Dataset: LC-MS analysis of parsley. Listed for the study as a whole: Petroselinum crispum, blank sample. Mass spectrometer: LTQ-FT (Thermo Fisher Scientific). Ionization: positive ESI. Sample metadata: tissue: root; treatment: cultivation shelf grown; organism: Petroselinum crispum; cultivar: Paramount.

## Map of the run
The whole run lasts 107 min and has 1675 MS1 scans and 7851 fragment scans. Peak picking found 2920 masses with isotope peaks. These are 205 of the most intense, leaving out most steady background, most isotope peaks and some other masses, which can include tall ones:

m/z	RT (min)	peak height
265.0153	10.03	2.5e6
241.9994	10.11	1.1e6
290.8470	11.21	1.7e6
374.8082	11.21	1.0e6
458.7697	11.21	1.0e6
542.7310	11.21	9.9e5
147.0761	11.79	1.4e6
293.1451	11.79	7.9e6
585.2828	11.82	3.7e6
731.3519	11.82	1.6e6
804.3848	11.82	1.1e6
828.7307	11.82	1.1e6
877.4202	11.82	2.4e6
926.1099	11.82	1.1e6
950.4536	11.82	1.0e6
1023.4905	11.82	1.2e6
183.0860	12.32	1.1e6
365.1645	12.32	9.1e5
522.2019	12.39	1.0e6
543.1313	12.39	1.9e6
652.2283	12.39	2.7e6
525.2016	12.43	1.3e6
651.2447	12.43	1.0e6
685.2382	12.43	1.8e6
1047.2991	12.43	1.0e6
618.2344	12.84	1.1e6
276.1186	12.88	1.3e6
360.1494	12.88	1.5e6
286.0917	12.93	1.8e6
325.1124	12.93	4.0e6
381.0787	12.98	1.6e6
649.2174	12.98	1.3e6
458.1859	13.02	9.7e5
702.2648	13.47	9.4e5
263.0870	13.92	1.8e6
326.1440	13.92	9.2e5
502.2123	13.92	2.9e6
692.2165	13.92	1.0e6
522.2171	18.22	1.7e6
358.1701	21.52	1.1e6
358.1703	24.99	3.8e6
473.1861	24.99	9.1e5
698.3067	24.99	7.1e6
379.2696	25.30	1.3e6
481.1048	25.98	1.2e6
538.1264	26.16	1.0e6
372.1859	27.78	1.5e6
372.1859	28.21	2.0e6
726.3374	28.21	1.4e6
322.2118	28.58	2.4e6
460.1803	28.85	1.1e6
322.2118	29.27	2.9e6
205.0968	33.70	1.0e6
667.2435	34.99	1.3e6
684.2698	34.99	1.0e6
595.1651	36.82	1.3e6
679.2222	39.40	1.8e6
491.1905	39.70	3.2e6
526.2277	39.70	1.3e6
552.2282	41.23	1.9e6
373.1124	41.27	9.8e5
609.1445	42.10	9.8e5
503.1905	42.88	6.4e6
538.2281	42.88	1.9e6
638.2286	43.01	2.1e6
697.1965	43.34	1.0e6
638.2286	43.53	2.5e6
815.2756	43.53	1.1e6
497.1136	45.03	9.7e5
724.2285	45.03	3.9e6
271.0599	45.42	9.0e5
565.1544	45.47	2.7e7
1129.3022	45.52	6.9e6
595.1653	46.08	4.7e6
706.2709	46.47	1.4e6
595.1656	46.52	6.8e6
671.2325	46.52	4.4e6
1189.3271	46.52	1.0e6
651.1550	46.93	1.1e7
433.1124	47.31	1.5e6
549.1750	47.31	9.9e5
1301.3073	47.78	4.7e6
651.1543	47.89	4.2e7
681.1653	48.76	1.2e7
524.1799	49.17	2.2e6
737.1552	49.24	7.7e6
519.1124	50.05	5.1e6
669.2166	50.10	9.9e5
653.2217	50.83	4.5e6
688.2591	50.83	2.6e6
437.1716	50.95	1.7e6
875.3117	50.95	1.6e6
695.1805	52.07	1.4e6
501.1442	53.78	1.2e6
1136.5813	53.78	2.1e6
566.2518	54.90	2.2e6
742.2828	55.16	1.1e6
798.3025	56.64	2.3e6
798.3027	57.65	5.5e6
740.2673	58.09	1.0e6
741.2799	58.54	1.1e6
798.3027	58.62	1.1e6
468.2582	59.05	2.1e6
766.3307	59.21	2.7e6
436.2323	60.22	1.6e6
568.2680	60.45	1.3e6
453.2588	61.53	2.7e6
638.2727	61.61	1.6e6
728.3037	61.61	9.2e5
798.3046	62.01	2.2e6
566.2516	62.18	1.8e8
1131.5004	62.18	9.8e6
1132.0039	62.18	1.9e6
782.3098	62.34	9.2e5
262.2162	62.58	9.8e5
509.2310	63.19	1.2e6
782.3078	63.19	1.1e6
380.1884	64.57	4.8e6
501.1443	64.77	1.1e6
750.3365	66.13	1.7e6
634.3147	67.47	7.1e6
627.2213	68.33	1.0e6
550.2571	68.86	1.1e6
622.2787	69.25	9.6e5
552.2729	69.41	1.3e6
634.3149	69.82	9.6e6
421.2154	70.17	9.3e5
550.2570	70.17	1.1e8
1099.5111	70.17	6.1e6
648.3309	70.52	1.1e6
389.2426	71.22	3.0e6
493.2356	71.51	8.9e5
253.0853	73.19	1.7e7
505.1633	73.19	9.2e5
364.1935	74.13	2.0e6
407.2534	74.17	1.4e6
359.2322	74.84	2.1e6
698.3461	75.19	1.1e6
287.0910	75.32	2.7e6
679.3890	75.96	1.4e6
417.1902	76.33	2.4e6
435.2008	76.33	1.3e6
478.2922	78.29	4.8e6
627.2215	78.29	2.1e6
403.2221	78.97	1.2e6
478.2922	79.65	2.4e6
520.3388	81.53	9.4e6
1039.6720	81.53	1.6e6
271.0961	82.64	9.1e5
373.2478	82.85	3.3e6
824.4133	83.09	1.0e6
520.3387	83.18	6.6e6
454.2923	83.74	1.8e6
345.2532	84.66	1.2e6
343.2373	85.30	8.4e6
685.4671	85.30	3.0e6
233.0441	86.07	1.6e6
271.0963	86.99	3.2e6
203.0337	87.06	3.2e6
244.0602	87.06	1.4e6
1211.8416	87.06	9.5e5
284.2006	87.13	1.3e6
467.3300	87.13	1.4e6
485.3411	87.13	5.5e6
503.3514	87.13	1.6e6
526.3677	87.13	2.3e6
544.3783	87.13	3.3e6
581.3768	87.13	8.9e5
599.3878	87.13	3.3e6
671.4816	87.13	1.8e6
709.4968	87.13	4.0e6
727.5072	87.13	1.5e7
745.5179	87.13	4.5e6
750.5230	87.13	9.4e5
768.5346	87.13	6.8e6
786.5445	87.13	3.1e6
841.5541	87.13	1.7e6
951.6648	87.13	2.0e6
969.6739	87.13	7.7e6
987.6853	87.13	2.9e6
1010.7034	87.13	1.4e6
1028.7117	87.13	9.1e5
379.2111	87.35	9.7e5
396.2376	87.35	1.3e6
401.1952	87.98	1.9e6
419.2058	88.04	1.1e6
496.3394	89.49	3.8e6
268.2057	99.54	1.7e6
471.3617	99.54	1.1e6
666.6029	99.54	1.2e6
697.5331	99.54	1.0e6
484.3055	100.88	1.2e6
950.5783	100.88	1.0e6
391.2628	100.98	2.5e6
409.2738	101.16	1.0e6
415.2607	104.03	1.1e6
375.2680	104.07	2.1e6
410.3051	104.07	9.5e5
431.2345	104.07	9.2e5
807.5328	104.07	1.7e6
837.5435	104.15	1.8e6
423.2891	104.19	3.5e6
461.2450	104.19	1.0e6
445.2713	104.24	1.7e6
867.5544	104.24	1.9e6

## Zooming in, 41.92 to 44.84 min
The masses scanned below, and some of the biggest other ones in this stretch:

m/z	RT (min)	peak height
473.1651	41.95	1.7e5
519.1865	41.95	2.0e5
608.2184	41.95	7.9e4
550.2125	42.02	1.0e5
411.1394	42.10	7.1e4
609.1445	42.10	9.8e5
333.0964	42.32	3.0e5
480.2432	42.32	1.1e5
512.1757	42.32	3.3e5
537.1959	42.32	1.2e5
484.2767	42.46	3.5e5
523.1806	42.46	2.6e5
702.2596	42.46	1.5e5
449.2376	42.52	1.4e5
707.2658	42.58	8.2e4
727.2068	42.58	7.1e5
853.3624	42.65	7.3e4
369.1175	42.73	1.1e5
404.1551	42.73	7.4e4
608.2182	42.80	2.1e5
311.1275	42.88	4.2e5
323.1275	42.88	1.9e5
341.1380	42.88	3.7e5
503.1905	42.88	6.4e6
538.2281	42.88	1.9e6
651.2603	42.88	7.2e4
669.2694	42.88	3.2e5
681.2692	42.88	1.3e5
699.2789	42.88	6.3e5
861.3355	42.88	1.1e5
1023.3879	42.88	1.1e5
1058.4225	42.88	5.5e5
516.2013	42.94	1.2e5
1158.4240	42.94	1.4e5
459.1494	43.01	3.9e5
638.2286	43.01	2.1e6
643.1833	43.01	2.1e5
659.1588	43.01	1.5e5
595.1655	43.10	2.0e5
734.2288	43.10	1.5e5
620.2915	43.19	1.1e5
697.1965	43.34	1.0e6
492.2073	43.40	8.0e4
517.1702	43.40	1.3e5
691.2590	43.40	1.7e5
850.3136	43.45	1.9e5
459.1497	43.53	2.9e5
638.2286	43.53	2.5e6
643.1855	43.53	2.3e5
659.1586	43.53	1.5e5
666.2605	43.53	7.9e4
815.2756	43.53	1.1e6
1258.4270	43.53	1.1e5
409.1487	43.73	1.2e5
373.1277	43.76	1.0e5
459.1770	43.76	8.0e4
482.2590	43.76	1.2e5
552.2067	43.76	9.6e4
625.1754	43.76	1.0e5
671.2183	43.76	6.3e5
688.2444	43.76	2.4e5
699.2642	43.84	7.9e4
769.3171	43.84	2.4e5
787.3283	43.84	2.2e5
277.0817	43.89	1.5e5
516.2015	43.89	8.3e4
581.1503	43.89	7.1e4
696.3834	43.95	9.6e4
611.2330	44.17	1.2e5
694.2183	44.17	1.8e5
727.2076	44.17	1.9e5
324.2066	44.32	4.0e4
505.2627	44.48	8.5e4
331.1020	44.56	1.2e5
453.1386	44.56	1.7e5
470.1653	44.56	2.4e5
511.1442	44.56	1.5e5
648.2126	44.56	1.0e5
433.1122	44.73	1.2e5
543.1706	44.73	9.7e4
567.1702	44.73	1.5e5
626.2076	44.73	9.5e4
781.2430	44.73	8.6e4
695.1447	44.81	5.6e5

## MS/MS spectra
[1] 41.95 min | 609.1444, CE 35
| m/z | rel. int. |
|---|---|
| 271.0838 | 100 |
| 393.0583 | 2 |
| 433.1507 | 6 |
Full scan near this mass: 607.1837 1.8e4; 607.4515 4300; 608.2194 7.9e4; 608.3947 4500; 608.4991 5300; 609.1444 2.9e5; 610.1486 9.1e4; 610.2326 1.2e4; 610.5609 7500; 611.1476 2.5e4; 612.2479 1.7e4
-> Ion formula probably C27H29O16+. A better scan would help confirm this.

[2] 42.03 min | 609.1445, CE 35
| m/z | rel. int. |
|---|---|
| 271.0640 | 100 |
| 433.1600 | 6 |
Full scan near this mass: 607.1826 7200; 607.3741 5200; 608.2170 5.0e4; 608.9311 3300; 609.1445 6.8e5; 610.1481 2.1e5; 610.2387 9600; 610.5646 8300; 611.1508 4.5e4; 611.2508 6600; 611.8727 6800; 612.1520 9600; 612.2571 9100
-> Ion formula probably C27H29O16+. A better scan would help confirm this.

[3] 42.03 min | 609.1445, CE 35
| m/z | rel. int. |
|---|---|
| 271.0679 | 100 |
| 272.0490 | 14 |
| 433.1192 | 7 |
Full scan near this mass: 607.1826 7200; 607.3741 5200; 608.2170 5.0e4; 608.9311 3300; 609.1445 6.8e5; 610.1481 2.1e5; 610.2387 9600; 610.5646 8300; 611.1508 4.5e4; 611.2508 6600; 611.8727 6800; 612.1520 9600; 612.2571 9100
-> Ion formula probably C27H29O16+. A better scan would help confirm this.

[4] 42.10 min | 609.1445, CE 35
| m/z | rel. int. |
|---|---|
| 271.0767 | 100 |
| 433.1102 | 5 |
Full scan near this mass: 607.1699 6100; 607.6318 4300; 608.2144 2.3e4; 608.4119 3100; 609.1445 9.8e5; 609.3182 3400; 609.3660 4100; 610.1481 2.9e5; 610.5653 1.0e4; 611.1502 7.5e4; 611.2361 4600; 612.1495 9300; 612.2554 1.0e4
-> Ion formula probably C27H29O16+. A better scan would help confirm this.
Annotated peaks:
  271.0767 = C19H11O2+
Ranked candidates for C27H28O16 [M+H]+:
  O=C(O)C1OC(Oc2cc3oc(-c4ccccc4)cc(=O)c3c(O)c2OC2OC(CO)C(O)C(O)C2O)C(O)C(O)C1O (0.13)
  Apigenin 7-glucuronosyl-glucoside, O=C(O)C1OC(OCC2OC(Oc3cc(O)c4c(=O)cc(-c5ccc(O)cc5)oc4c3)C(O)C(O)C2O)C(O)C(O)C1O (0.07)
  O=C(OC1OC(CO)C(O)C(O)C1O)C1OC(Oc2cc(O)c3c(=O)cc(-c4ccc(O)cc4)oc3c2)C(O)C(O)C1O (0.03)
  something else (0.77)

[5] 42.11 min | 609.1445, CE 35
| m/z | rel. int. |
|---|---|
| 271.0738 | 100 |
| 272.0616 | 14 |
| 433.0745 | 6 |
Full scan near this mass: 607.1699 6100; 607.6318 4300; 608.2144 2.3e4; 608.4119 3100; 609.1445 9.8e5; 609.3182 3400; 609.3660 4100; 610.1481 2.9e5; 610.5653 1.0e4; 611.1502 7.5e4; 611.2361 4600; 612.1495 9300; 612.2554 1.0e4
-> Ion formula probably C27H29O16+. A better scan would help confirm this.

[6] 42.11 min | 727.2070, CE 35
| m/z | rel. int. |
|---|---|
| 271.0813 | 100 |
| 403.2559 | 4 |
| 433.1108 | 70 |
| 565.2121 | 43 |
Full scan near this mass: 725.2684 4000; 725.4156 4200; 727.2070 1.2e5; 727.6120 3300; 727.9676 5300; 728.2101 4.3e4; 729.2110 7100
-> Ion formula probably C32H39O19+.

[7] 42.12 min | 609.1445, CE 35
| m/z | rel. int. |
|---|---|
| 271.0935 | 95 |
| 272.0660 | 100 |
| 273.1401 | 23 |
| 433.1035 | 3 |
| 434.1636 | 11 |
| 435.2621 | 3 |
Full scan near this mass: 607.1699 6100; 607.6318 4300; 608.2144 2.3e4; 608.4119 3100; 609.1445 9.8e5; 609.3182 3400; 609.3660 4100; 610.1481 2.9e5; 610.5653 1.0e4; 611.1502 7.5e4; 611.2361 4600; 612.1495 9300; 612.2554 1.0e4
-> Ion formula probably C27H29O16+. A better scan would help confirm this. Some main peaks are unassigned, so the spectrum may be mixed.

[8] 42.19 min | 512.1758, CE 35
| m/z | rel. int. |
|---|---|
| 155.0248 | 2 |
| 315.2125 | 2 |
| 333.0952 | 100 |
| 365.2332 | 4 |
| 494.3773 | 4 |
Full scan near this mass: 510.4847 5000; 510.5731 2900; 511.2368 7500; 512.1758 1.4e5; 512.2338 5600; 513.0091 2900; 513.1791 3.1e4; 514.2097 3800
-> Tentative formulas, best first: C19H36N3O7P2S+, score 0.16.

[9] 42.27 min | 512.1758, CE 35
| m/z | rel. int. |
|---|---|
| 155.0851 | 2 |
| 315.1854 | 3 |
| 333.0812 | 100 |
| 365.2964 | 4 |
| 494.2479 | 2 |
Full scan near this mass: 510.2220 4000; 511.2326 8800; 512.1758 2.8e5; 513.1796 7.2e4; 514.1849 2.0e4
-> Ion formula probably C23H30NO12+.
Annotated peaks:
  333.0812 = C13H17O10+

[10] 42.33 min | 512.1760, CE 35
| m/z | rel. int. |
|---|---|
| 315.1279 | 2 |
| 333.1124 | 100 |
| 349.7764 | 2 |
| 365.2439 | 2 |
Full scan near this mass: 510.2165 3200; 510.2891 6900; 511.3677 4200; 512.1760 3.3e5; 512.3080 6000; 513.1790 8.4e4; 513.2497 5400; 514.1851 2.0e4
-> Ion formula probably C23H30NO12+.
Annotated peaks:
  333.1124 = C21H17O4+

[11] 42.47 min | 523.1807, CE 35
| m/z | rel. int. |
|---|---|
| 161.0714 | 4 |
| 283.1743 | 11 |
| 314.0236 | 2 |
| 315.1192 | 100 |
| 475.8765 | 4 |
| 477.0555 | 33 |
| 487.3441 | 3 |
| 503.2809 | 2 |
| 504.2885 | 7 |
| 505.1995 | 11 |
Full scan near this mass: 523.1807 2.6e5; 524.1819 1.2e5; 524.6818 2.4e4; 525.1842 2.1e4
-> Ion formula probably C25H31O12+. Some main peaks are unassigned, so the spectrum may be mixed.

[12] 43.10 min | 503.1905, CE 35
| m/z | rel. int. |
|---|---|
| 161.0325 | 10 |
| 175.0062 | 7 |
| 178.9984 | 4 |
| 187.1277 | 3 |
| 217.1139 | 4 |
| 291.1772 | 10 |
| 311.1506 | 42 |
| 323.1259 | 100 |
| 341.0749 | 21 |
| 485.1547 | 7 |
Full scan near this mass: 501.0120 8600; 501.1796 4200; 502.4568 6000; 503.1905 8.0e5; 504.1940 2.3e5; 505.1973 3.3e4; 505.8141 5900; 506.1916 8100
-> Neutral losses: C6H12O6 to 323.1259.

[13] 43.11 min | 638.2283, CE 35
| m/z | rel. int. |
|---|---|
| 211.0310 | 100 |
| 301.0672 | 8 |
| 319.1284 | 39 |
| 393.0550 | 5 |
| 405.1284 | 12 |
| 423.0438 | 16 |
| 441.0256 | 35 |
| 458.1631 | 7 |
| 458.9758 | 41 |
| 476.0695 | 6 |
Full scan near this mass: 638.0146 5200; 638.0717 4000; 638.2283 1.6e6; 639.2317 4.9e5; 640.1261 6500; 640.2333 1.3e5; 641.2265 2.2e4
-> Ion formula probably C26H40NO17+. A better scan would help confirm this.

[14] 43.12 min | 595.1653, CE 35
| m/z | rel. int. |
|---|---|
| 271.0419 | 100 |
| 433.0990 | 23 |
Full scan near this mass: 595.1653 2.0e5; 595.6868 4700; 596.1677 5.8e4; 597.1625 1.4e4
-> Composition C27H31O15+; not identified further. A better scan would help confirm this. Some main peaks are unassigned, so the spectrum may be mixed.

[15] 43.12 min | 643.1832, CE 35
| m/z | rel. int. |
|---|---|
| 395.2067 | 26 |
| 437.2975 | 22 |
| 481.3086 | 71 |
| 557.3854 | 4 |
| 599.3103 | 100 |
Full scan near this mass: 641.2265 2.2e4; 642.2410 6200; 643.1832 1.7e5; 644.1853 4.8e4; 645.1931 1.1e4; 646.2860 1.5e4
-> Comes out with scan 13, and together they fit one molecule, C26H36O17, as [M+NH4]+ there and [M+Na]+ here. That would make the ion C26H36NaO17+.

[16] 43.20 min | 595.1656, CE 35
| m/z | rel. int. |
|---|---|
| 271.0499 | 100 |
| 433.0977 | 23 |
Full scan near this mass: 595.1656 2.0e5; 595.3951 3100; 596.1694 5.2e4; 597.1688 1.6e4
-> Ion formula probably C27H31O15+. A better scan would help confirm this. Some main peaks are unassigned, so the spectrum may be mixed.

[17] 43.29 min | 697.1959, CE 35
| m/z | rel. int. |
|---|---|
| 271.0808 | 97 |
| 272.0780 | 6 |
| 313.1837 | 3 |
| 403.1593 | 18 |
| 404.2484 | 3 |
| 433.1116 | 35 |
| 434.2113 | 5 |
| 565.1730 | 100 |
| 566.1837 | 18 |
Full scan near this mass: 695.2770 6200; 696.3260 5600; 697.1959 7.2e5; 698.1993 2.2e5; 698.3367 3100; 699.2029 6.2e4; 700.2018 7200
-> Tentative formulas, best first: C25H38N4O17P+, score 0.13.

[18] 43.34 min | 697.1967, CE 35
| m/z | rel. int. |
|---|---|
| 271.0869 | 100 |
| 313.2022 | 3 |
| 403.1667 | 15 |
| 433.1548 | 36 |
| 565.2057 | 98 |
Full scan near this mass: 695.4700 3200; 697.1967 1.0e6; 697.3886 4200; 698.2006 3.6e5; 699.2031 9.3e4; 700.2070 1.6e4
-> Tentative formulas, best first: C25H38N4O17P+, score 0.23.

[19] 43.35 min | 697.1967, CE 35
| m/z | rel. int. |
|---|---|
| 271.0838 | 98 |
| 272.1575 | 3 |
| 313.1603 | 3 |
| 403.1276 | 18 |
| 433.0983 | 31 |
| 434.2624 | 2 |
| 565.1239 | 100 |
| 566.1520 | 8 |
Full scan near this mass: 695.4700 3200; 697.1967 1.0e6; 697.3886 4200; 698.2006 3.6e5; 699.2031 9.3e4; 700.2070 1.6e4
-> Tentative formulas, best first: C25H38N4O17P+, score 0.09.

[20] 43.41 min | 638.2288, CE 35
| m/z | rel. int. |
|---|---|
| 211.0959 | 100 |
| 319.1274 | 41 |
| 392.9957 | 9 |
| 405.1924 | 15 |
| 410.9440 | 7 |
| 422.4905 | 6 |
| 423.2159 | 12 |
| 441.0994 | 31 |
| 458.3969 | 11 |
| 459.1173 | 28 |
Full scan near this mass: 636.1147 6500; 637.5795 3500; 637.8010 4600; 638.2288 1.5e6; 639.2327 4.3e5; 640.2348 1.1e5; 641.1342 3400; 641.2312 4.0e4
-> Ion formula probably C26H40NO17+. Class: Organooxygen compounds.
Annotated peaks:
  211.0959 = C11H15O4+
  319.1274 = C13H21NO8+•
  405.1924 = C22H29O7+

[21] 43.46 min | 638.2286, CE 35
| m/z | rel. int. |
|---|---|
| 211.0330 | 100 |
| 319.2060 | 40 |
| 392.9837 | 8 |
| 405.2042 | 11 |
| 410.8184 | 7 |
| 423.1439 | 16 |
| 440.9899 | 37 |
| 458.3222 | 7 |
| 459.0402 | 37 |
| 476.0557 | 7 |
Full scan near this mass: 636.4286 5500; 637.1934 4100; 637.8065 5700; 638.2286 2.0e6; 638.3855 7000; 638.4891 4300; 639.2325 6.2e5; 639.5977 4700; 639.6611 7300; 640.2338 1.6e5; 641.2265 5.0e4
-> Ion formula probably C26H40NO17+. A better scan would help confirm this.
Annotated peaks:
  319.2060 = C23H27O+

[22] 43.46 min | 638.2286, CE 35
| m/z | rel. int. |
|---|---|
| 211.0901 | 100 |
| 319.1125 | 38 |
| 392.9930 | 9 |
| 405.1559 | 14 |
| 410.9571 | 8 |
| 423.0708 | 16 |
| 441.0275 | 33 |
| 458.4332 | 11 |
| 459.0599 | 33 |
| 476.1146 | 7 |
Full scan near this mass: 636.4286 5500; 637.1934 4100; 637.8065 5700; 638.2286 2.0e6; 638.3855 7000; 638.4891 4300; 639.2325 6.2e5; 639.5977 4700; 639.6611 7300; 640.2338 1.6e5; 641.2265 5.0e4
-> Ion formula probably C26H40NO17+. A better scan would help confirm this.

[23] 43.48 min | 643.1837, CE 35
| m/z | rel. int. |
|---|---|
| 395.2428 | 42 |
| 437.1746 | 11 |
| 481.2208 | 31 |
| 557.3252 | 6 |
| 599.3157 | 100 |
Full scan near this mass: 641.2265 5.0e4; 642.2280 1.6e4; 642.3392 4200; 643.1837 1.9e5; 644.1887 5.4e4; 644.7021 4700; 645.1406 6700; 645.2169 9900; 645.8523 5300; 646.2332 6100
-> Elutes with scan 20, and together they fit one molecule, C26H36O17, as [M+NH4]+ there and [M+Na]+ here. That would make the ion C26H36NaO17+.

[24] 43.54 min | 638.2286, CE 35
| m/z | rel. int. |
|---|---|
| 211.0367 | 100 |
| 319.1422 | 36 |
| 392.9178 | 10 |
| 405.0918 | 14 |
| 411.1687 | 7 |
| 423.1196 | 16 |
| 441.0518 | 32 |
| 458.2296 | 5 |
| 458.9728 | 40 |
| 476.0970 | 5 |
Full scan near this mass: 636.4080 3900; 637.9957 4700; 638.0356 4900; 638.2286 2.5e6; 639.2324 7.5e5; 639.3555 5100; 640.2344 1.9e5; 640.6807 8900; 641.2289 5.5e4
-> Ion formula probably C26H40NO17+. A better scan would help confirm this. Some main peaks are unassigned, so the spectrum may be mixed.

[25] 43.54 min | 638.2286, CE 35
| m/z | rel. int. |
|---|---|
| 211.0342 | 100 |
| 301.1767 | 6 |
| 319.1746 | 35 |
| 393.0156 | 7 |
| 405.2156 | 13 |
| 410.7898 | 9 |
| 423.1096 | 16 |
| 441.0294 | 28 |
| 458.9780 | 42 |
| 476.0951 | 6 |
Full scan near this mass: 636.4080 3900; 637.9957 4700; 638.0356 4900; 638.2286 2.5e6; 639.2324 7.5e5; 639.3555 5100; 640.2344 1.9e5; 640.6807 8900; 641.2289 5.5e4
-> Ion formula probably C26H40NO17+. A better scan would help confirm this.

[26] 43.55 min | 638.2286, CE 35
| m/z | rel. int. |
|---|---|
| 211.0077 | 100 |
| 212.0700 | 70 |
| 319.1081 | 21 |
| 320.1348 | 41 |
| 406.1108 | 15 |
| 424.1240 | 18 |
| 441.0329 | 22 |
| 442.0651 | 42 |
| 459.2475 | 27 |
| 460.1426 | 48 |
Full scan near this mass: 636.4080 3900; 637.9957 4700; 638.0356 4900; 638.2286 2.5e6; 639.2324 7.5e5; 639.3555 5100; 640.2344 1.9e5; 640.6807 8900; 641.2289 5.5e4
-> Ion formula probably C26H40NO17+. A better scan would help confirm this.
Annotated peaks:
  211.0077 = C5H7O9+
  212.0700 = C13H10NO2+
  320.1348 = C13H22NO8+
  406.1108 = C16H22O12+•
  459.2475 = C22H37NO9+•

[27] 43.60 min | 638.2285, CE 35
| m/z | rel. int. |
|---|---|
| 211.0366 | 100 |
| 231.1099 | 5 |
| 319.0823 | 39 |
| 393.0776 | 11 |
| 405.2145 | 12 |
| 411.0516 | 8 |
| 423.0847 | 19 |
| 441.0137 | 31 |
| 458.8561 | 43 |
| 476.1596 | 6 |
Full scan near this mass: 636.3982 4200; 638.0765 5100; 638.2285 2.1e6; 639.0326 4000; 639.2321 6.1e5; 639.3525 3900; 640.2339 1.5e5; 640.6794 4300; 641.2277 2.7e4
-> Ion formula probably C26H40NO17+. A better scan would help confirm this. Some main peaks are unassigned, so the spectrum may be mixed.

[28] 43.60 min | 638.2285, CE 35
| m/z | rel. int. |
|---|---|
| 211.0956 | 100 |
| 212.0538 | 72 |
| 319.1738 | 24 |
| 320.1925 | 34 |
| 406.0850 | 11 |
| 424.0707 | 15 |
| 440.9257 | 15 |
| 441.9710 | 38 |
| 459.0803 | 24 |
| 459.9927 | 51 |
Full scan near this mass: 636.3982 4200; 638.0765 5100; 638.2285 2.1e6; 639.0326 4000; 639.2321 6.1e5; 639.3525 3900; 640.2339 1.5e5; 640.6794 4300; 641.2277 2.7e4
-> Ion formula probably C26H40NO17+.

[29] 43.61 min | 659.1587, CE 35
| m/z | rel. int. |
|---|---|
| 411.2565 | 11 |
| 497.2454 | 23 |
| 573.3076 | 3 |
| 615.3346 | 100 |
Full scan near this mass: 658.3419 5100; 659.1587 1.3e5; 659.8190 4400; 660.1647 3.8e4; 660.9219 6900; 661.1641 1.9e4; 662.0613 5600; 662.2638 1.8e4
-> This mass peaks at the same time as that of scan 20, and together they fit one molecule, C26H36O17, as [M+NH4]+ there and [M+K]+ here. The ion is then C26H36KO17+.

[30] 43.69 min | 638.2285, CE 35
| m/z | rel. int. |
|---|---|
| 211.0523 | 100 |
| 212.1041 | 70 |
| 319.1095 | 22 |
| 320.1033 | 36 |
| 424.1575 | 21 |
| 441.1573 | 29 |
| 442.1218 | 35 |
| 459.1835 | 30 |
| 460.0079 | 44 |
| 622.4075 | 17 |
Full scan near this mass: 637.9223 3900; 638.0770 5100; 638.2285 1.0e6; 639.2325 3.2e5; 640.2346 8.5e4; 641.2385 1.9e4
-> Ion formula probably C26H40NO17+. A better scan would help confirm this.

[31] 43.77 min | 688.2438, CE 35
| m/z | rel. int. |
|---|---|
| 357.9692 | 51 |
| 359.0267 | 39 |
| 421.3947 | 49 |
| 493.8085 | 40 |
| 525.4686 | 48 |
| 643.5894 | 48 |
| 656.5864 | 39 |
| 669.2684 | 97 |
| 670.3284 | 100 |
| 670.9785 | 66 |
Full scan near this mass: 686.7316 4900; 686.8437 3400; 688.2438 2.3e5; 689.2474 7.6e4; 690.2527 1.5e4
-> Ion formula probably C30H42NO17+. Some main peaks are unassigned, so the spectrum may be mixed.

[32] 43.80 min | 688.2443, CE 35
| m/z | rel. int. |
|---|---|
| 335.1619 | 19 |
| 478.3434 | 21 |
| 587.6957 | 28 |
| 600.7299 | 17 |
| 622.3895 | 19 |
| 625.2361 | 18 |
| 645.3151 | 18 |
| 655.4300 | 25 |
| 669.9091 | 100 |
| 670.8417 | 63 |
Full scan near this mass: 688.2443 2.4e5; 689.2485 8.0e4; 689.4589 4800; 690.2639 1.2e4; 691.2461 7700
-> Ion formula probably C30H42NO17+. Some main peaks are unassigned, so the spectrum may be mixed.

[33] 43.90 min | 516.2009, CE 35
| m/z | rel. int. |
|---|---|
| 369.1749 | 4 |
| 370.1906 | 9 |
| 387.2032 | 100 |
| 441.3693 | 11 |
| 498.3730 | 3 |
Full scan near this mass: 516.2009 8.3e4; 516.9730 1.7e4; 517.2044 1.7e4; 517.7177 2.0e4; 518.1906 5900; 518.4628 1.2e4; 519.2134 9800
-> Tentative formulas, best first: C22H34N3O9S+, score 0.17.

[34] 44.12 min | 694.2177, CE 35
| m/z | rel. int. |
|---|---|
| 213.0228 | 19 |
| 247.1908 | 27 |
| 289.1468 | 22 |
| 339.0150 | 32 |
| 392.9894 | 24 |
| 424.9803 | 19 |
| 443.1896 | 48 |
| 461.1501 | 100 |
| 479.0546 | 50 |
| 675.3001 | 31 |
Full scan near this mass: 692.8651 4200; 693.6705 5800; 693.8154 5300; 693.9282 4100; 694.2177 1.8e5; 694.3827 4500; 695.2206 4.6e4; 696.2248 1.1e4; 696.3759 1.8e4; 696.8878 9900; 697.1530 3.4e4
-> Tentative formulas, best first: C39H34F2N3O5S+, score 0.24.

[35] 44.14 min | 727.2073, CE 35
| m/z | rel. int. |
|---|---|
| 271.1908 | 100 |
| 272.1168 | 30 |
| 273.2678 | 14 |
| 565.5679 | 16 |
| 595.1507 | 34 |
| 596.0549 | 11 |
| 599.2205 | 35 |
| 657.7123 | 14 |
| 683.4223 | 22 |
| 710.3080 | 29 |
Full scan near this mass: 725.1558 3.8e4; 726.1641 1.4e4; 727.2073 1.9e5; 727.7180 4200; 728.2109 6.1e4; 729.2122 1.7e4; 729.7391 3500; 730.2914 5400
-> Tentative formulas, best first: C24H43N2O21S+, score 0.36.

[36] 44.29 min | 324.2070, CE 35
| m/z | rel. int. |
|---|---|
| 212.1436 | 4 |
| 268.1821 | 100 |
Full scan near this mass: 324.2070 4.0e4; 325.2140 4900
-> Composition C20H26N3O+; not identified further.

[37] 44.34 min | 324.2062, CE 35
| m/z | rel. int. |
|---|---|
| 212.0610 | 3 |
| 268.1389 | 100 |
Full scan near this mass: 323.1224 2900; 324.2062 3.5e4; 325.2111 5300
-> Composition C20H26N3O+; not identified further. A better scan would help confirm this. Some main peaks are unassigned, so the spectrum may be mixed.

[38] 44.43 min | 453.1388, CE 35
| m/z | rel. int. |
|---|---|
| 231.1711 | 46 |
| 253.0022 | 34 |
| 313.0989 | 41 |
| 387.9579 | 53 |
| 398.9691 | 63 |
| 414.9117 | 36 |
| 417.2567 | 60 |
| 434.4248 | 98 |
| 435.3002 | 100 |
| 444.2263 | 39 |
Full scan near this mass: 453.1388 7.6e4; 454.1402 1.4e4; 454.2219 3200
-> Ion formula probably C21H25O11+. Some main peaks are unassigned, so the spectrum may be mixed.

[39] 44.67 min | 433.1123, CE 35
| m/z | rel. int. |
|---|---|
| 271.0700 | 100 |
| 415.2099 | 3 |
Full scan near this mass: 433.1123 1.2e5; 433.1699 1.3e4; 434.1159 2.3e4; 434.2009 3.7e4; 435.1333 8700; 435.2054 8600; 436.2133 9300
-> Ion formula probably C21H21O10+. A better scan would help confirm this. Some main peaks are unassigned, so the spectrum may be mixed.

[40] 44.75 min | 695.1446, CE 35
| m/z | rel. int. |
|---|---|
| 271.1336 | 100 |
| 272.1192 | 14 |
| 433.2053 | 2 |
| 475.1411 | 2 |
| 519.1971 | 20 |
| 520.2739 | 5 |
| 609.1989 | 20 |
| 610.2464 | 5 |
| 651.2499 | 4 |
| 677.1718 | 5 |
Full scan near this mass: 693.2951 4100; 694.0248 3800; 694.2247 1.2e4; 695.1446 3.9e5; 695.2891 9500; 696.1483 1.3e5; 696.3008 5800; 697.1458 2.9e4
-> Tentative formulas, best first: C22H37N2O19P2+, score 0.15.

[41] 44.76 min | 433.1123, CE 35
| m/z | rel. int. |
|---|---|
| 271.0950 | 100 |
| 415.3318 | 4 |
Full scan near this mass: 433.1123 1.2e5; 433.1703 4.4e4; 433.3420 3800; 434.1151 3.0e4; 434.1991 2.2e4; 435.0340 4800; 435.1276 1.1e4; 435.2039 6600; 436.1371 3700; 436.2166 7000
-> Ion formula probably C21H21O10+. A better scan would help confirm this.

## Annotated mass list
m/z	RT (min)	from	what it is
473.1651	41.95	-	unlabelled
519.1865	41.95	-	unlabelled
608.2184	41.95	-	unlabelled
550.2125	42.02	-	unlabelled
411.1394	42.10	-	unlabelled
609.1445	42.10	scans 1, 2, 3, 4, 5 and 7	tentatively C27H29O16+
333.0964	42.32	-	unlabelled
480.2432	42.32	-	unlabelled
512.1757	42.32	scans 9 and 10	tentatively C23H30NO12+
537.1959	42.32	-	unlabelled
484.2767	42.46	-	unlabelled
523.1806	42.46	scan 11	tentatively C25H31O12+ (the spectrum may be mixed)
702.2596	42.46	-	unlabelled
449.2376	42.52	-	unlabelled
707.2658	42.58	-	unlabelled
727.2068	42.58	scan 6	tentatively C32H39O19+
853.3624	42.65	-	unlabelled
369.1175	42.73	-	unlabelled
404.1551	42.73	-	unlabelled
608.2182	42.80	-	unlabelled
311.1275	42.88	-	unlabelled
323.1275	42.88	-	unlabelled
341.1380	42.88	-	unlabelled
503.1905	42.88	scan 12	unlabelled
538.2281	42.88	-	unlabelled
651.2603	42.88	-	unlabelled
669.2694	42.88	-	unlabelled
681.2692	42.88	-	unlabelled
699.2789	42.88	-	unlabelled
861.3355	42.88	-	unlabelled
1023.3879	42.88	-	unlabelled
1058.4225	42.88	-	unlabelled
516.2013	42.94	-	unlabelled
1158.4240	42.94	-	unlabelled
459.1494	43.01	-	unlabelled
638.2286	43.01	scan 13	tentatively C26H40NO17+, which with 643.1833 and 659.1588 fits [M+NH4]+ of C26H36O17
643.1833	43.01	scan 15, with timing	probably [M+Na]+ of the molecule that gives 638.2286 (tentatively C26H36O17)
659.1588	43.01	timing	probably [M+K]+ of the molecule that gives 638.2286 (tentatively C26H36O17)
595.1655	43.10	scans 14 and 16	probably C27H31O15+ (the spectrum may be mixed)
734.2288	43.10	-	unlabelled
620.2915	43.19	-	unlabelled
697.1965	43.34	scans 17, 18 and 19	unlabelled
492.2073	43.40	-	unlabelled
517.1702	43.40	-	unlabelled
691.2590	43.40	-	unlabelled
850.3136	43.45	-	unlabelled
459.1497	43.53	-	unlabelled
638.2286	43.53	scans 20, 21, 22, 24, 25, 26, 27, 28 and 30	tentatively C26H40NO17+, which with 643.1855, 659.1586 and 1258.4270 fits [M+NH4]+ of C26H36O17
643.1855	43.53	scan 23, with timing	probably [M+Na]+ of the molecule that gives 638.2286 (tentatively C26H36O17)
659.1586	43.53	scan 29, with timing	probably [M+K]+ of the molecule that gives 638.2286 (tentatively C26H36O17)
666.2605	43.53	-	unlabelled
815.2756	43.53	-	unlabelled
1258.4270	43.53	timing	probably [2M+NH4]+ of the molecule that gives 638.2286 (tentatively C26H36O17)
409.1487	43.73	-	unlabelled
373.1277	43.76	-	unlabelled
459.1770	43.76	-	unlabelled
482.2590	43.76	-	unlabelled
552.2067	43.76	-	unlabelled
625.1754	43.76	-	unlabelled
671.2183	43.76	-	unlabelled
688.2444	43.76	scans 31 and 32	tentatively C30H42NO17+ (the spectrum may be mixed)
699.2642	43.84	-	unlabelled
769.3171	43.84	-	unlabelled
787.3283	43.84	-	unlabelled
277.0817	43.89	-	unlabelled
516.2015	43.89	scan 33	unlabelled
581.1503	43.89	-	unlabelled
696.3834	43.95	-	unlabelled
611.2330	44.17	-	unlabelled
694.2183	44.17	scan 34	unlabelled
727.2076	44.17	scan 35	unlabelled
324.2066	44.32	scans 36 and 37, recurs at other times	C20H26N3O+ (perhaps background, or a peak's tail)
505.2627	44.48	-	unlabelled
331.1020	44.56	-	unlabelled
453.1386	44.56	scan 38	tentatively C21H25O11+ (the spectrum may be mixed)
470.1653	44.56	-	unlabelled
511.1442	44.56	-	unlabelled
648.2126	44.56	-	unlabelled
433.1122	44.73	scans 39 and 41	tentatively C21H21O10+ (the spectrum may be mixed)
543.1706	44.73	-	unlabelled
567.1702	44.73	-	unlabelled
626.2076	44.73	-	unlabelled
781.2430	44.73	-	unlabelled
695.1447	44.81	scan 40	unlabelled

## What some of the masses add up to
- At 43.01 min, 3 masses probably come from one molecule, C26H36O17: 638.2286 [M+NH4]+, 643.1833 [M+Na]+ and 659.1588 [M+K]+.
- At 43.53 min, 4 masses probably come from one molecule, C26H36O17: 638.2286 [M+NH4]+, 643.1855 [M+Na]+, 659.1586 [M+K]+ and 1258.4270 [2M+NH4]+.